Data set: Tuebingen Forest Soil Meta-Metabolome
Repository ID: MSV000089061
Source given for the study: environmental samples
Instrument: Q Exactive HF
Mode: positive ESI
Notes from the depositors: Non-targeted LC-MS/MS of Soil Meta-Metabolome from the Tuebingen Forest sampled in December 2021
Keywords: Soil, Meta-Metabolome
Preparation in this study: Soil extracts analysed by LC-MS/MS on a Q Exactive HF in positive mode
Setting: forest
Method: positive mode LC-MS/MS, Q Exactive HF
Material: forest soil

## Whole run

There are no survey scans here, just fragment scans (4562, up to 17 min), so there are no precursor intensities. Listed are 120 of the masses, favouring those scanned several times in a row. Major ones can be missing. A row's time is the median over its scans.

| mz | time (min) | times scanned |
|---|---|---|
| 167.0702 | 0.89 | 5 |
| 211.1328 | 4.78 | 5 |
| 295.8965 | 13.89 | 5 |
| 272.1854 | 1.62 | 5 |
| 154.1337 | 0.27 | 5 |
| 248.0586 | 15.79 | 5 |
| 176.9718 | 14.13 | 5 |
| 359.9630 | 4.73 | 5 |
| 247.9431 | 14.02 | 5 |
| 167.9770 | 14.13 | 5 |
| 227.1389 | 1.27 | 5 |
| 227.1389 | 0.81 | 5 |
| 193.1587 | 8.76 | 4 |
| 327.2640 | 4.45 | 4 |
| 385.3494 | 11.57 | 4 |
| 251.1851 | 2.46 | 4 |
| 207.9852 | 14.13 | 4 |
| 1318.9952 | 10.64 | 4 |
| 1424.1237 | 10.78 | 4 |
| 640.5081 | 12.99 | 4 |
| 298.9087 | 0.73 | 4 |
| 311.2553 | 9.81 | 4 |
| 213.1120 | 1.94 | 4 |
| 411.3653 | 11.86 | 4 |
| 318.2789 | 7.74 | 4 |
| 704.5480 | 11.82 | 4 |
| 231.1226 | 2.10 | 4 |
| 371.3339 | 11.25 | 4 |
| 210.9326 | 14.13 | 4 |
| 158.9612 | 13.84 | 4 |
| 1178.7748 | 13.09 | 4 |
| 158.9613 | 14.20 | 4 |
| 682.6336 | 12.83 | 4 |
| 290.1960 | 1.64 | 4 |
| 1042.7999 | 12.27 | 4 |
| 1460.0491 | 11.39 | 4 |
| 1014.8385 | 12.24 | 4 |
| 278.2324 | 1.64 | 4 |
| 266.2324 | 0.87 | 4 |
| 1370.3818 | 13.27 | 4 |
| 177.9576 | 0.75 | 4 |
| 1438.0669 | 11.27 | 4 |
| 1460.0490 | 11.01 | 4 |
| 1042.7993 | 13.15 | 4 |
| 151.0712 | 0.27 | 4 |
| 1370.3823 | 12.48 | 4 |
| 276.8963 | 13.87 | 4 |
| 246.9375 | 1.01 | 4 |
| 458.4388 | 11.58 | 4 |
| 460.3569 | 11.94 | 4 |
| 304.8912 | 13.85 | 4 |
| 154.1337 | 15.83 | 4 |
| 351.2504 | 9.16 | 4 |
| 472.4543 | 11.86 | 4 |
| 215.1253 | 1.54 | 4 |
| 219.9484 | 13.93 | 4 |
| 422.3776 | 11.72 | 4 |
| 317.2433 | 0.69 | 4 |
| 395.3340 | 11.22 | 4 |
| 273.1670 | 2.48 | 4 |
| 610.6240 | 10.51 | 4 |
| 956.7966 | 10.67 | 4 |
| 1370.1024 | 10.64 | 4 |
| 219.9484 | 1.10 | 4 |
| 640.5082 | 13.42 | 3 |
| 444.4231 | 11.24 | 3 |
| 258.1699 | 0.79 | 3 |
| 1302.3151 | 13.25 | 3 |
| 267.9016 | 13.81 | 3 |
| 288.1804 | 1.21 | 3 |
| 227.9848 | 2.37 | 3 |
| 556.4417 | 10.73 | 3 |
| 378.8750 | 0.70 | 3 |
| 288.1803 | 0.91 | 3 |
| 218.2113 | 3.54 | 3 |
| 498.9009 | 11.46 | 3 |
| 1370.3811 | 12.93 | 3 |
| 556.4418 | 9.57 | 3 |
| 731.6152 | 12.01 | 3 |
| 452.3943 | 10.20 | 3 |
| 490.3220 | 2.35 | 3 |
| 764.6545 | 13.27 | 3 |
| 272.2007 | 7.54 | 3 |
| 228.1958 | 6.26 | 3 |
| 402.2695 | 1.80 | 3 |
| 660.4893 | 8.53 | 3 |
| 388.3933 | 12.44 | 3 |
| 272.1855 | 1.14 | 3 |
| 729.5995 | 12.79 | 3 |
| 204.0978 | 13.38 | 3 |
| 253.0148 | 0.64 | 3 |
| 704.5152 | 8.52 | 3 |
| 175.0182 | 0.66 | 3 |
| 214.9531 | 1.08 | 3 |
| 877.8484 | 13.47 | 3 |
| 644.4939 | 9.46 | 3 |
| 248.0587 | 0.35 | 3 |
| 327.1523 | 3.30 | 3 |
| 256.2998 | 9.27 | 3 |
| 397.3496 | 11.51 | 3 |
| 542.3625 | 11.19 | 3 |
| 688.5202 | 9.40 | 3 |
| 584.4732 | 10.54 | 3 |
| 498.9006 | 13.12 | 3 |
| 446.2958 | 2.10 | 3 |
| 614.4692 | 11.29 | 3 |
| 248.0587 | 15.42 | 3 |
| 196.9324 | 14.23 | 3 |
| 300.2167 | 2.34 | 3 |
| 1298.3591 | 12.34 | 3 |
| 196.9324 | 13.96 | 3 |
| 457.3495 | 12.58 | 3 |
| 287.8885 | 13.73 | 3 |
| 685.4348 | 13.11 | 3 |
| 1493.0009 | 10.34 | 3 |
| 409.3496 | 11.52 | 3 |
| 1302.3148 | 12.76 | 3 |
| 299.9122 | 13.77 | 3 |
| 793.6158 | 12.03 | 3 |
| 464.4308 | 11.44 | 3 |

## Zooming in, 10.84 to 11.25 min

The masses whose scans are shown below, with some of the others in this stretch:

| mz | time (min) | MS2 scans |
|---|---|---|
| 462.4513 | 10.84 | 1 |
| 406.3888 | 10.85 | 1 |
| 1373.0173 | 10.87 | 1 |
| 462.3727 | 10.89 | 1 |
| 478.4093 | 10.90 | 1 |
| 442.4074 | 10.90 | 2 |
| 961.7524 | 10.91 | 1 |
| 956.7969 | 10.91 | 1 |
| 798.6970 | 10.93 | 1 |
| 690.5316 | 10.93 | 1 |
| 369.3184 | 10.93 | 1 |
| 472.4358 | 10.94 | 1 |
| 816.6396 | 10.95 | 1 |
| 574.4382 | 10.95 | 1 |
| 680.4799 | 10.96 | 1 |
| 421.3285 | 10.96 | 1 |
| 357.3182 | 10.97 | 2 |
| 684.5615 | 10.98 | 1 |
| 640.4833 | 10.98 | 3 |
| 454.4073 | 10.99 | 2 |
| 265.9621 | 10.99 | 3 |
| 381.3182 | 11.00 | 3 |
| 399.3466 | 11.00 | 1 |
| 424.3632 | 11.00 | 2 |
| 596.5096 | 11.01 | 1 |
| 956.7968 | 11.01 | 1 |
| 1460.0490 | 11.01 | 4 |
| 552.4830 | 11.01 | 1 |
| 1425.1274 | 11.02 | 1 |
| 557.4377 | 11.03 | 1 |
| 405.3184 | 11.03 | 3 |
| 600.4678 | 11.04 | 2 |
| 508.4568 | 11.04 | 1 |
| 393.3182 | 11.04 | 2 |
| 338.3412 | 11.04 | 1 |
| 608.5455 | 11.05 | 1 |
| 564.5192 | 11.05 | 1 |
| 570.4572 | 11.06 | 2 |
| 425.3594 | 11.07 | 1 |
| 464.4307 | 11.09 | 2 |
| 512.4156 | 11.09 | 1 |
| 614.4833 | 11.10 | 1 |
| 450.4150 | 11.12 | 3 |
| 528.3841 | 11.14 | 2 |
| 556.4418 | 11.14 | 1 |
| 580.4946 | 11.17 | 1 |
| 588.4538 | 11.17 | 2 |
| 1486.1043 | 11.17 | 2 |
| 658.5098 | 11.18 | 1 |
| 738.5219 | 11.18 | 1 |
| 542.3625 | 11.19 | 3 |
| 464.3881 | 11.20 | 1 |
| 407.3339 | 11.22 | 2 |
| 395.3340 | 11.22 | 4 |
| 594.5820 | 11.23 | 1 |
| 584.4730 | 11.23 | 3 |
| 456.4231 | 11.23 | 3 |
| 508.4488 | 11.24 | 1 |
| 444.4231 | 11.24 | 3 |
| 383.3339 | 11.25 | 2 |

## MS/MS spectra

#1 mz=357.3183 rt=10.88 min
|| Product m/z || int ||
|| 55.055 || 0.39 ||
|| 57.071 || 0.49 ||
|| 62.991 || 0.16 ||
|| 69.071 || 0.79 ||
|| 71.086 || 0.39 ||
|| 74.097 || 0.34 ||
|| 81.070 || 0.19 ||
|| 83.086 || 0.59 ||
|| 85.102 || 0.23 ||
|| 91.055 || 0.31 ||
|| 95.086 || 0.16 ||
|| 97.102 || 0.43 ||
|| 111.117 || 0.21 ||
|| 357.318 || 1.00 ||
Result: Small ions: 111.117 C8H15+, 97.102 C7H13+, 95.086 C7H11+, 91.055 C7H7+, 85.102 C6H13+, 83.086 C6H11+, 81.070 C6H9+, 74.097 C4H12N+, 71.086 C5H11+, 69.071 C5H9+. Possible markers: 91.055 (benzyl or tropylium).

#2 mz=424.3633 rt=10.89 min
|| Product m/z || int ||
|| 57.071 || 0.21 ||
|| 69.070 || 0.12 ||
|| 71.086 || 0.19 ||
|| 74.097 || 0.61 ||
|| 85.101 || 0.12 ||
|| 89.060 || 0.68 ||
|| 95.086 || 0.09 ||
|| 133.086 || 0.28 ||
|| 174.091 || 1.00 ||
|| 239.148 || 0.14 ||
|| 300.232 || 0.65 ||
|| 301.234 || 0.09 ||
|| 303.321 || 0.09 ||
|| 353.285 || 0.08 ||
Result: The ion is C22H50NO6+. Confidence 0.98. Class: Organooxygen compounds.
Annotated peaks:
  57.071 C4H9+
  69.070 C5H9+
  71.086 C5H11+
  85.101 C6H13+
  95.086 C7H11+

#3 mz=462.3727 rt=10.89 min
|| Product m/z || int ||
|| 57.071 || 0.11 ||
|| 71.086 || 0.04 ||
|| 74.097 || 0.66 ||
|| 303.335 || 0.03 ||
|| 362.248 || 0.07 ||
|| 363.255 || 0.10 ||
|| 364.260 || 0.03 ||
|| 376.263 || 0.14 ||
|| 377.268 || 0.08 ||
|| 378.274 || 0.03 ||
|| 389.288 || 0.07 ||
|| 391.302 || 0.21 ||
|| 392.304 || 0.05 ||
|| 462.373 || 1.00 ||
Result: Small ions: 74.097 C4H12N+, 71.086 C5H11+.

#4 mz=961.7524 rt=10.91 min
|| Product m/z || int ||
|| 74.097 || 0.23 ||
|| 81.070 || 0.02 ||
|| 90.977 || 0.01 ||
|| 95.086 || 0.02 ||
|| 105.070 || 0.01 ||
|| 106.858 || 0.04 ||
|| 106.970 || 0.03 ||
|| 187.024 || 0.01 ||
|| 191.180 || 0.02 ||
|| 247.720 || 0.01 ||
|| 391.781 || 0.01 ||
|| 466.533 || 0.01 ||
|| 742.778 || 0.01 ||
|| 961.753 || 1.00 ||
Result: Small ions: 95.086 C7H11+, 81.070 C6H9+, 74.097 C4H12N+.

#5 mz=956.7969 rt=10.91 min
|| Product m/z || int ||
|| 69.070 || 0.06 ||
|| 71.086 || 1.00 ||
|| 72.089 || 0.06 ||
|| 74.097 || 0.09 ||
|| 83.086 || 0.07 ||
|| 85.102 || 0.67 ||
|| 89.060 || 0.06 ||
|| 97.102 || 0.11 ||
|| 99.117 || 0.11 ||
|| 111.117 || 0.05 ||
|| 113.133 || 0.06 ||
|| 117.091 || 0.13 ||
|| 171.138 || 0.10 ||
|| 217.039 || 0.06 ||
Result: Small ions: 171.138 C10H19O2+, 117.091 C6H13O2+, 113.133 C8H17+, 111.117 C8H15+, 99.117 C7H15+, 97.102 C7H13+, 89.060 C4H9O2+, 85.102 C6H13+, 83.086 C6H11+, 74.097 C4H12N+, 71.086 C5H11+, 69.070 C5H9+.

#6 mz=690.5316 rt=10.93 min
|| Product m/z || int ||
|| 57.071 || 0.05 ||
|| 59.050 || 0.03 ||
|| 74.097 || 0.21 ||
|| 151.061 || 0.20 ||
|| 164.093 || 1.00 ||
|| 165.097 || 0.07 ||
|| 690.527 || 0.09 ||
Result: Small ions: 164.093 C7H10N5+, 151.061 C6H7N4O+, 74.097 C4H12N+.

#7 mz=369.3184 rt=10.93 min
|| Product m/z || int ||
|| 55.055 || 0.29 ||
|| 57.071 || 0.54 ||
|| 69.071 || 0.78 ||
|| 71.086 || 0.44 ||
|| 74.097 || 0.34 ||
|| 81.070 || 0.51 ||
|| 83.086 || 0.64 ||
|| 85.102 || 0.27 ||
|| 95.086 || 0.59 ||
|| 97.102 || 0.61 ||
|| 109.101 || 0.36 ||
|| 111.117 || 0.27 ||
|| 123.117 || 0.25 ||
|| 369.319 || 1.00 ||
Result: Small ions: 123.117 C9H15+, 111.117 C8H15+, 109.101 C8H13+, 97.102 C7H13+, 95.086 C7H11+, 85.102 C6H13+, 83.086 C6H11+, 81.070 C6H9+, 74.097 C4H12N+, 71.086 C5H11+, 69.071 C5H9+.

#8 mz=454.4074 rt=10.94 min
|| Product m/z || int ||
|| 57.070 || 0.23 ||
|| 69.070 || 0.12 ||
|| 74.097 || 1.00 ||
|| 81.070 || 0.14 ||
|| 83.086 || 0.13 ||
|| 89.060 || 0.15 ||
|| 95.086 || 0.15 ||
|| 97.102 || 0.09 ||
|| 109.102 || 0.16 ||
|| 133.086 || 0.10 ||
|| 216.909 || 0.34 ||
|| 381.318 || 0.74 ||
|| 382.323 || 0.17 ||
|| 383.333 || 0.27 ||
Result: Small ions: 133.086 C6H13O3+, 109.102 C8H13+, 97.102 C7H13+, 95.086 C7H11+, 89.060 C4H9O2+, 83.086 C6H11+, 81.070 C6H9+, 74.097 C4H12N+, 69.070 C5H9+, 57.070 C4H9+. Possible markers: 89.060 (polyethylene glycol unit).

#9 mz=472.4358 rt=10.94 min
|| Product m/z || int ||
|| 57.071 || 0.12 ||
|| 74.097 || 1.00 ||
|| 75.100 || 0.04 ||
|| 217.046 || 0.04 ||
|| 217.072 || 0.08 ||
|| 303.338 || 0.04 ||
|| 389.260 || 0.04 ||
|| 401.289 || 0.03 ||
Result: Small ions: 74.097 C4H12N+. Ranked ion formulas (unconfirmed): C28H58NO4+ 0.48.

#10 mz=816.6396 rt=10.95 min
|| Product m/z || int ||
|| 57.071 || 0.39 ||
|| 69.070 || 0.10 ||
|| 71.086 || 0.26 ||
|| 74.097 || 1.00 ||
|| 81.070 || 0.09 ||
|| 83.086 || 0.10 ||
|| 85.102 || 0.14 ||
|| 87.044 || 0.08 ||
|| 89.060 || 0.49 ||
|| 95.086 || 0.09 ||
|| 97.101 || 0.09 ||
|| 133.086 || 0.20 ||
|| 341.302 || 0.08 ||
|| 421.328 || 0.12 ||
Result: Best ion formula, uncertain: C42H90NO13+. This spectrum alone may not be enough to confirm it. Confidence 0.72.
Annotated peaks:
  57.071 C4H9+
  69.070 C5H9+
  71.086 C5H11+
  81.070 C6H9+
  83.086 C6H11+
  85.102 C6H13+
  87.044 C4H7O2+
  89.060 C4H9O2+
  95.086 C7H11+
  97.101 C7H13+
  133.086 C6H13O3+

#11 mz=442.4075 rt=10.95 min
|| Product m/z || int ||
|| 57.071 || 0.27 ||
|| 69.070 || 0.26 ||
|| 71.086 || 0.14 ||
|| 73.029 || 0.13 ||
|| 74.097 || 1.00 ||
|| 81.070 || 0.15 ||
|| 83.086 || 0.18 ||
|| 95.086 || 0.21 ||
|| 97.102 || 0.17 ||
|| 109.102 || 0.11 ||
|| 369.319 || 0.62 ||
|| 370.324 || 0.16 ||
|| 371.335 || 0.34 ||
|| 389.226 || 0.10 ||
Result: Small ions: 109.102 C8H13+, 97.102 C7H13+, 95.086 C7H11+, 83.086 C6H11+, 81.070 C6H9+, 74.097 C4H12N+, 73.029 C3H5O2+, 71.086 C5H11+, 69.070 C5H9+. Ranked ion formulas (unconfirmed): C27H56NOS+ 0.16.

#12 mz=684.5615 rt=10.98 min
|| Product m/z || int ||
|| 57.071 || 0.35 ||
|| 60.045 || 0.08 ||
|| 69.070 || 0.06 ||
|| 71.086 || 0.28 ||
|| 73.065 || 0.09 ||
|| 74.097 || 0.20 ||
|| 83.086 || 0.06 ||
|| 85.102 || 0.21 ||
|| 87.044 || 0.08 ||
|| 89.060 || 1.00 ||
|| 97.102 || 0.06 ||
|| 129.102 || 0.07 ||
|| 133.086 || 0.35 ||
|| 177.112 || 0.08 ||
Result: Tentatively CCCCCCCCCCCCCCCCCCOCCOCCOCCOCCOCCOCCOCCOCCOCCO or a related isomer (C36H74O10, [M+NH4]+). Confidence 0.53. Class: Organooxygen compounds.
Annotated peaks:
  57.071 C4H9+
  69.070 C5H9+
  71.086 C5H11+
  73.065 C4H9O+
  83.086 C6H11+
  85.102 C6H13+
  87.044 C4H7O2+
  97.102 C7H13+

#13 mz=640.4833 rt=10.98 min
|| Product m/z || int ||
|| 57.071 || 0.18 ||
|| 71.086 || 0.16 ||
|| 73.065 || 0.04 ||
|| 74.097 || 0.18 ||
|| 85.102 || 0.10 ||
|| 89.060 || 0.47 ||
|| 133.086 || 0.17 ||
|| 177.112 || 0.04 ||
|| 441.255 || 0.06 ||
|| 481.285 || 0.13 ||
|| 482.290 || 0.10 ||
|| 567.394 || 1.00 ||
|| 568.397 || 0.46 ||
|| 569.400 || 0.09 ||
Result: Small ions: 133.086 C6H13O3+, 89.060 C4H9O2+, 85.102 C6H13+, 74.097 C4H12N+, 71.086 C5H11+. Possible markers: 133.086 (polyethylene glycol unit), 89.060 (polyethylene glycol unit).

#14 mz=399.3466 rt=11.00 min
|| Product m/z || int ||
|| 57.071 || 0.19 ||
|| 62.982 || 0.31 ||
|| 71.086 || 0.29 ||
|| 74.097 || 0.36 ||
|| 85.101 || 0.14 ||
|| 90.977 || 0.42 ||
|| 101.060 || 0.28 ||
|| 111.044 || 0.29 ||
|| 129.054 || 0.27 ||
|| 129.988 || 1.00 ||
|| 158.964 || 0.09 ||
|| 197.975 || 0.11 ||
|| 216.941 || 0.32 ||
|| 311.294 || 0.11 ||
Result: Best ion formula, uncertain: C24H47O4+. Some main peaks are unassigned, so the spectrum may be mixed.

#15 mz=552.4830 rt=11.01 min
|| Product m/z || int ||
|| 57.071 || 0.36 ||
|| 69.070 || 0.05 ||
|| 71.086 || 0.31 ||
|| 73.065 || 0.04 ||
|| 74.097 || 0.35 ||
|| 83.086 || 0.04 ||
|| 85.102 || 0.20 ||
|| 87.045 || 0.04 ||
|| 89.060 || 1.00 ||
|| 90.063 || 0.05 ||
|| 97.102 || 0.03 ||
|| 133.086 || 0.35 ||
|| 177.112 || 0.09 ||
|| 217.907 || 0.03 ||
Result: The ion is C30H66NO7+. Confidence 0.99. Class: Organooxygen compounds.
Annotated peaks:
  57.071 C4H9+
  69.070 C5H9+
  71.086 C5H11+
  73.065 C4H9O+
  83.086 C6H11+
  85.102 C6H13+

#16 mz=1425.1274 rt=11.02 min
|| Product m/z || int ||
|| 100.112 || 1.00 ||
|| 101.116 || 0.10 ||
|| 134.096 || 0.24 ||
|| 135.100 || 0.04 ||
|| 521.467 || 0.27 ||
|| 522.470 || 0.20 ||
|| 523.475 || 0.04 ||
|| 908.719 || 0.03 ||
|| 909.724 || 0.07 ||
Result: Small ions: 134.096 C9H12N+, 100.112 C6H14N+.

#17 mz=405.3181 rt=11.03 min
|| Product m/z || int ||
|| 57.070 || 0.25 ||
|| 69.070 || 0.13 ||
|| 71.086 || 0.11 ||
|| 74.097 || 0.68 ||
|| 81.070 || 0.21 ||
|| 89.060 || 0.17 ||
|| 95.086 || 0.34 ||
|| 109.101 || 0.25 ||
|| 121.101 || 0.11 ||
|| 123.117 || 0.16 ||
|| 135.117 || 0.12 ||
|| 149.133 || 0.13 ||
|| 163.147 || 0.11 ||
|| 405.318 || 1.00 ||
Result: Small ions: 149.133 C11H17+, 135.117 C10H15+, 123.117 C9H15+, 121.101 C9H13+, 109.101 C8H13+, 95.086 C7H11+, 89.060 C4H9O2+, 81.070 C6H9+, 74.097 C4H12N+, 71.086 C5H11+, 69.070 C5H9+, 57.070 C4H9+. Possible markers: 89.060 (polyethylene glycol unit).

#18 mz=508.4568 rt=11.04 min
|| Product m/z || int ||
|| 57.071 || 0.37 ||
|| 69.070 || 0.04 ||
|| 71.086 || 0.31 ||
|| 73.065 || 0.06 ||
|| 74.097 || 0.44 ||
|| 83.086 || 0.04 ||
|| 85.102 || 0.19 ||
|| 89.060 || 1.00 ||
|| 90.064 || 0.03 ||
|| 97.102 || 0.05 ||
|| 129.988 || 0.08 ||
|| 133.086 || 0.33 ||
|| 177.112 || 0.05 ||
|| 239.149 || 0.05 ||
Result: The ion is C28H62NO6+. Confidence 0.98. Class: Organooxygen compounds.
Annotated peaks:
  57.071 C4H9+
  69.070 C5H9+
  71.086 C5H11+
  73.065 C4H9O+
  83.086 C6H11+
  85.102 C6H13+
  97.102 C7H13+
  239.149 C10H23O6+

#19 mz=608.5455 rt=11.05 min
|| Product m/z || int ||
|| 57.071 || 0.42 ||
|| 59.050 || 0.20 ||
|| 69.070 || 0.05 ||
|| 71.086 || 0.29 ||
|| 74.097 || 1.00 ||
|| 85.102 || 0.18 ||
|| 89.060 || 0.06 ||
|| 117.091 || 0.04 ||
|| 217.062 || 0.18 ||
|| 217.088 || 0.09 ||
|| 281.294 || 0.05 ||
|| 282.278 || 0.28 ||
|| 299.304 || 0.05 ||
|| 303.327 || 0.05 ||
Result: Small ions: 89.060 C4H9O2+, 85.102 C6H13+, 74.097 C4H12N+, 71.086 C5H11+.

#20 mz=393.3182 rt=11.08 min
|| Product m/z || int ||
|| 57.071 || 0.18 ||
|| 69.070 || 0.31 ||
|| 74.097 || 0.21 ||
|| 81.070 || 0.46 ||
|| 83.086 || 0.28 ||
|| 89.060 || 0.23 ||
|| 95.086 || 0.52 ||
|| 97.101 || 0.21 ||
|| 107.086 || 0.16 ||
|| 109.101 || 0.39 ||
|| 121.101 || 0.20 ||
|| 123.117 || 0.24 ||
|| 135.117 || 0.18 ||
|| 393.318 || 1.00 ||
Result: Small ions: 135.117 C10H15+, 123.117 C9H15+, 121.101 C9H13+, 109.101 C8H13+, 107.086 C8H11+, 97.101 C7H13+, 95.086 C7H11+, 89.060 C4H9O2+, 83.086 C6H11+, 81.070 C6H9+, 74.097 C4H12N+, 69.070 C5H9+. Possible markers: 89.060 (polyethylene glycol unit).

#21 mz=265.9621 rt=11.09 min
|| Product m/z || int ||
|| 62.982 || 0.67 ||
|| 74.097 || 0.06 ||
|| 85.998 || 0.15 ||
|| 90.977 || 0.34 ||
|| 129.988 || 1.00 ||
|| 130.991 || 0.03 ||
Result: Reads as inorganic or metal-containing ion. Confidence 0.80.

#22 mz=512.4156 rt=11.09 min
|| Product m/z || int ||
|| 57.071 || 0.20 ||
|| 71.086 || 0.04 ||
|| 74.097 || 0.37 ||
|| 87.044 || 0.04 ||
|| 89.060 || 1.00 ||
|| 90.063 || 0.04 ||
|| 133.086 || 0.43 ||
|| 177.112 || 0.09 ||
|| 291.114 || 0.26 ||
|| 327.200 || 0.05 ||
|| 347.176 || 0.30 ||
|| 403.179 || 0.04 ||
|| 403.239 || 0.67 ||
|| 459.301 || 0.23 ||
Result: Best ion formula, uncertain: C26H58NO8+. Confidence 0.89. Class: Organooxygen compounds.
Annotated peaks:
  57.071 C4H9+
  71.086 C5H11+
  89.060 C4H9O2+
  133.086 C6H13O3+
  177.112 C8H17O4+

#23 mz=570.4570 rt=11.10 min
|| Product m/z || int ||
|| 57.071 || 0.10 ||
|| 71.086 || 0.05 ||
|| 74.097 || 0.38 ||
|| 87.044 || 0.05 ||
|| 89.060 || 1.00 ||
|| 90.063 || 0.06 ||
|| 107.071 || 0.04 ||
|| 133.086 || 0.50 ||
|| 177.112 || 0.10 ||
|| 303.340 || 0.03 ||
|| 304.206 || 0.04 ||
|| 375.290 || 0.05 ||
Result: Best ion formula, uncertain: C29H64NO9+. Confidence 0.83. Class: Organooxygen compounds.
Annotated peaks:
  57.071 C4H9+
  71.086 C5H11+
  87.044 C4H7O2+
  89.060 C4H9O2+
  133.086 C6H13O3+
  177.112 C8H17O4+

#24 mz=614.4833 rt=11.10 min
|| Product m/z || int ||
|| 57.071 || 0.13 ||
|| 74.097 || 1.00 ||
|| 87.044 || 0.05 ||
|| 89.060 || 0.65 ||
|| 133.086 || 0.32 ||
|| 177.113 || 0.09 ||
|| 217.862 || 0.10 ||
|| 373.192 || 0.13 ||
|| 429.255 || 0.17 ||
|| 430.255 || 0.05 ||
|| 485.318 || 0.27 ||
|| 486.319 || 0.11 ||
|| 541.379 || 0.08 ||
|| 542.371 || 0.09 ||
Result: Best ion formula, uncertain: C31H68NO10+. Confidence 0.75. Class: Organooxygen compounds.
Annotated peaks:
  57.071 C4H9+
  87.044 C4H7O2+
  89.060 C4H9O2+
  133.086 C6H13O3+
  177.113 C8H17O4+

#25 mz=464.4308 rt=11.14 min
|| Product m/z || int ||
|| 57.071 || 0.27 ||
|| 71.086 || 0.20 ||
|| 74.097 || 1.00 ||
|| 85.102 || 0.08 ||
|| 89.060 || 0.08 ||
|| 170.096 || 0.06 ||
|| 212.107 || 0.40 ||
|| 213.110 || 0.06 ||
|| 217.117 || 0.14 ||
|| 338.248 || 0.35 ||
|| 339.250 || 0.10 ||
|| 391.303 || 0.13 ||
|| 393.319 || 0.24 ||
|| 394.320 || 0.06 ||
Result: The ion is C26H58NO5+. Confidence 0.96. Class: Organooxygen compounds. A better scan would help confirm this.
Annotated peaks:
  57.071 C4H9+
  71.086 C5H11+
  85.102 C6H13+

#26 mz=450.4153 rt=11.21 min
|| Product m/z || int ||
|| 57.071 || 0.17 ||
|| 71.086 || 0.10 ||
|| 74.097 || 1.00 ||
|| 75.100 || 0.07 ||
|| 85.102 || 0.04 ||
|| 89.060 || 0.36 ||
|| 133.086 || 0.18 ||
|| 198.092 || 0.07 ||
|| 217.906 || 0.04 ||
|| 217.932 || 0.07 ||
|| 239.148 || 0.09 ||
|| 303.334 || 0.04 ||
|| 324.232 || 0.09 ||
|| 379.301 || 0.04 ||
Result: Best ion formula, uncertain: C25H56NO5+. Confidence 0.66.
Annotated peaks:
  57.071 C4H9+
  71.086 C5H11+
  85.102 C6H13+

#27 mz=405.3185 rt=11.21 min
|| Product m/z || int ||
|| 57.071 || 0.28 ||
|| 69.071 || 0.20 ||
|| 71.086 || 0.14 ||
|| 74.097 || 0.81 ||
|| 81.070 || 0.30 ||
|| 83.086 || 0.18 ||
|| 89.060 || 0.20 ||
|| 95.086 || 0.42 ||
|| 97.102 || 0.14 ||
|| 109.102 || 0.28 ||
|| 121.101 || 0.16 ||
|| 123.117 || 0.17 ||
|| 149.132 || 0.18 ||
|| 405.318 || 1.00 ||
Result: Small ions: 149.132 C11H17+, 123.117 C9H15+, 121.101 C9H13+, 109.102 C8H13+, 97.102 C7H13+, 95.086 C7H11+, 89.060 C4H9O2+, 83.086 C6H11+, 81.070 C6H9+, 74.097 C4H12N+. Possible markers: 89.060 (polyethylene glycol unit).

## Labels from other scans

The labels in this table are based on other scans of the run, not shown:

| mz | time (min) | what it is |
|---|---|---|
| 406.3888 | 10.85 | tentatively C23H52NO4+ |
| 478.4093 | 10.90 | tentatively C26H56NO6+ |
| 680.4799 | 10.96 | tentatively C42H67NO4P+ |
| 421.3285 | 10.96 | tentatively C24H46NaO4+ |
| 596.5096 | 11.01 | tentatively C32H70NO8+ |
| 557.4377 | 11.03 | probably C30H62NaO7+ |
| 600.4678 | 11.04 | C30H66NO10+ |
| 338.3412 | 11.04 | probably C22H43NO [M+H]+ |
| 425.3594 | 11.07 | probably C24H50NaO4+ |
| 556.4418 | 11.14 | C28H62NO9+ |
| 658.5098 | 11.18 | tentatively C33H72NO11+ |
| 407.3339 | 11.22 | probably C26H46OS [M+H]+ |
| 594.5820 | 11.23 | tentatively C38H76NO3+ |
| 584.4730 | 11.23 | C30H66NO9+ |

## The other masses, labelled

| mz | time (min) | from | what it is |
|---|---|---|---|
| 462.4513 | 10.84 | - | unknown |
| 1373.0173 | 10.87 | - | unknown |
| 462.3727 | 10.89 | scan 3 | unknown |
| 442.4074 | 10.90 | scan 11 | unknown |
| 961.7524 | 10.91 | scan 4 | unknown |
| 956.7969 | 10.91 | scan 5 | unknown |
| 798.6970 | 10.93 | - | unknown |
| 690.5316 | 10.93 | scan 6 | unknown |
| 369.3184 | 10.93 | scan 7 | unknown |
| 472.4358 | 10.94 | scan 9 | unknown |
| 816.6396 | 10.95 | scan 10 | tentatively C42H90NO13+ |
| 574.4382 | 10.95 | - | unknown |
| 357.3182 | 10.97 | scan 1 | unknown |
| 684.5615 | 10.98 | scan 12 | tentatively CCCCCCCCCCCCCCCCCCOCCOCCOCCOCCOCCOCCOCCOCCOCCO or an isomer, C36H74O10 [M+NH4]+, usually a lab contaminant |
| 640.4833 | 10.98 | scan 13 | unknown |
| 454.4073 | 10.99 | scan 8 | unknown |
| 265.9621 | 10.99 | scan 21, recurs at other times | probably an inorganic or metal-containing ion (perhaps background, or a peak's tail) |
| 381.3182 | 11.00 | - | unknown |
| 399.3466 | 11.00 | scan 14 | tentatively C24H47O4+ (the spectrum may be mixed) |
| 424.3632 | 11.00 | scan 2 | C22H50NO6+ |
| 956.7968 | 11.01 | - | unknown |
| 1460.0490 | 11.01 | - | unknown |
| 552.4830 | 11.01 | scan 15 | C30H66NO7+ |
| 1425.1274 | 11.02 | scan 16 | unknown |
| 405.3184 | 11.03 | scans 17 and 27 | unknown |
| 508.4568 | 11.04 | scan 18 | C28H62NO6+ |
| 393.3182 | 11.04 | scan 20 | unknown |
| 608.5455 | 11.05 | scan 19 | unknown |
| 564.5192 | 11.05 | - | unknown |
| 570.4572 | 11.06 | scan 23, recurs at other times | tentatively C29H64NO9+ (perhaps background, or a peak's tail) |
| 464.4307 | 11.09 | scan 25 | probably C26H58NO5+ |
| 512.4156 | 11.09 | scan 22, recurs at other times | tentatively C26H58NO8+ (perhaps background, or a peak's tail) |
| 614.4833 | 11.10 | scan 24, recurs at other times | tentatively C31H68NO10+ (perhaps background, or a peak's tail) |
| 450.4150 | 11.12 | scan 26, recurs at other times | tentatively C25H56NO5+ (perhaps background, or a peak's tail) |
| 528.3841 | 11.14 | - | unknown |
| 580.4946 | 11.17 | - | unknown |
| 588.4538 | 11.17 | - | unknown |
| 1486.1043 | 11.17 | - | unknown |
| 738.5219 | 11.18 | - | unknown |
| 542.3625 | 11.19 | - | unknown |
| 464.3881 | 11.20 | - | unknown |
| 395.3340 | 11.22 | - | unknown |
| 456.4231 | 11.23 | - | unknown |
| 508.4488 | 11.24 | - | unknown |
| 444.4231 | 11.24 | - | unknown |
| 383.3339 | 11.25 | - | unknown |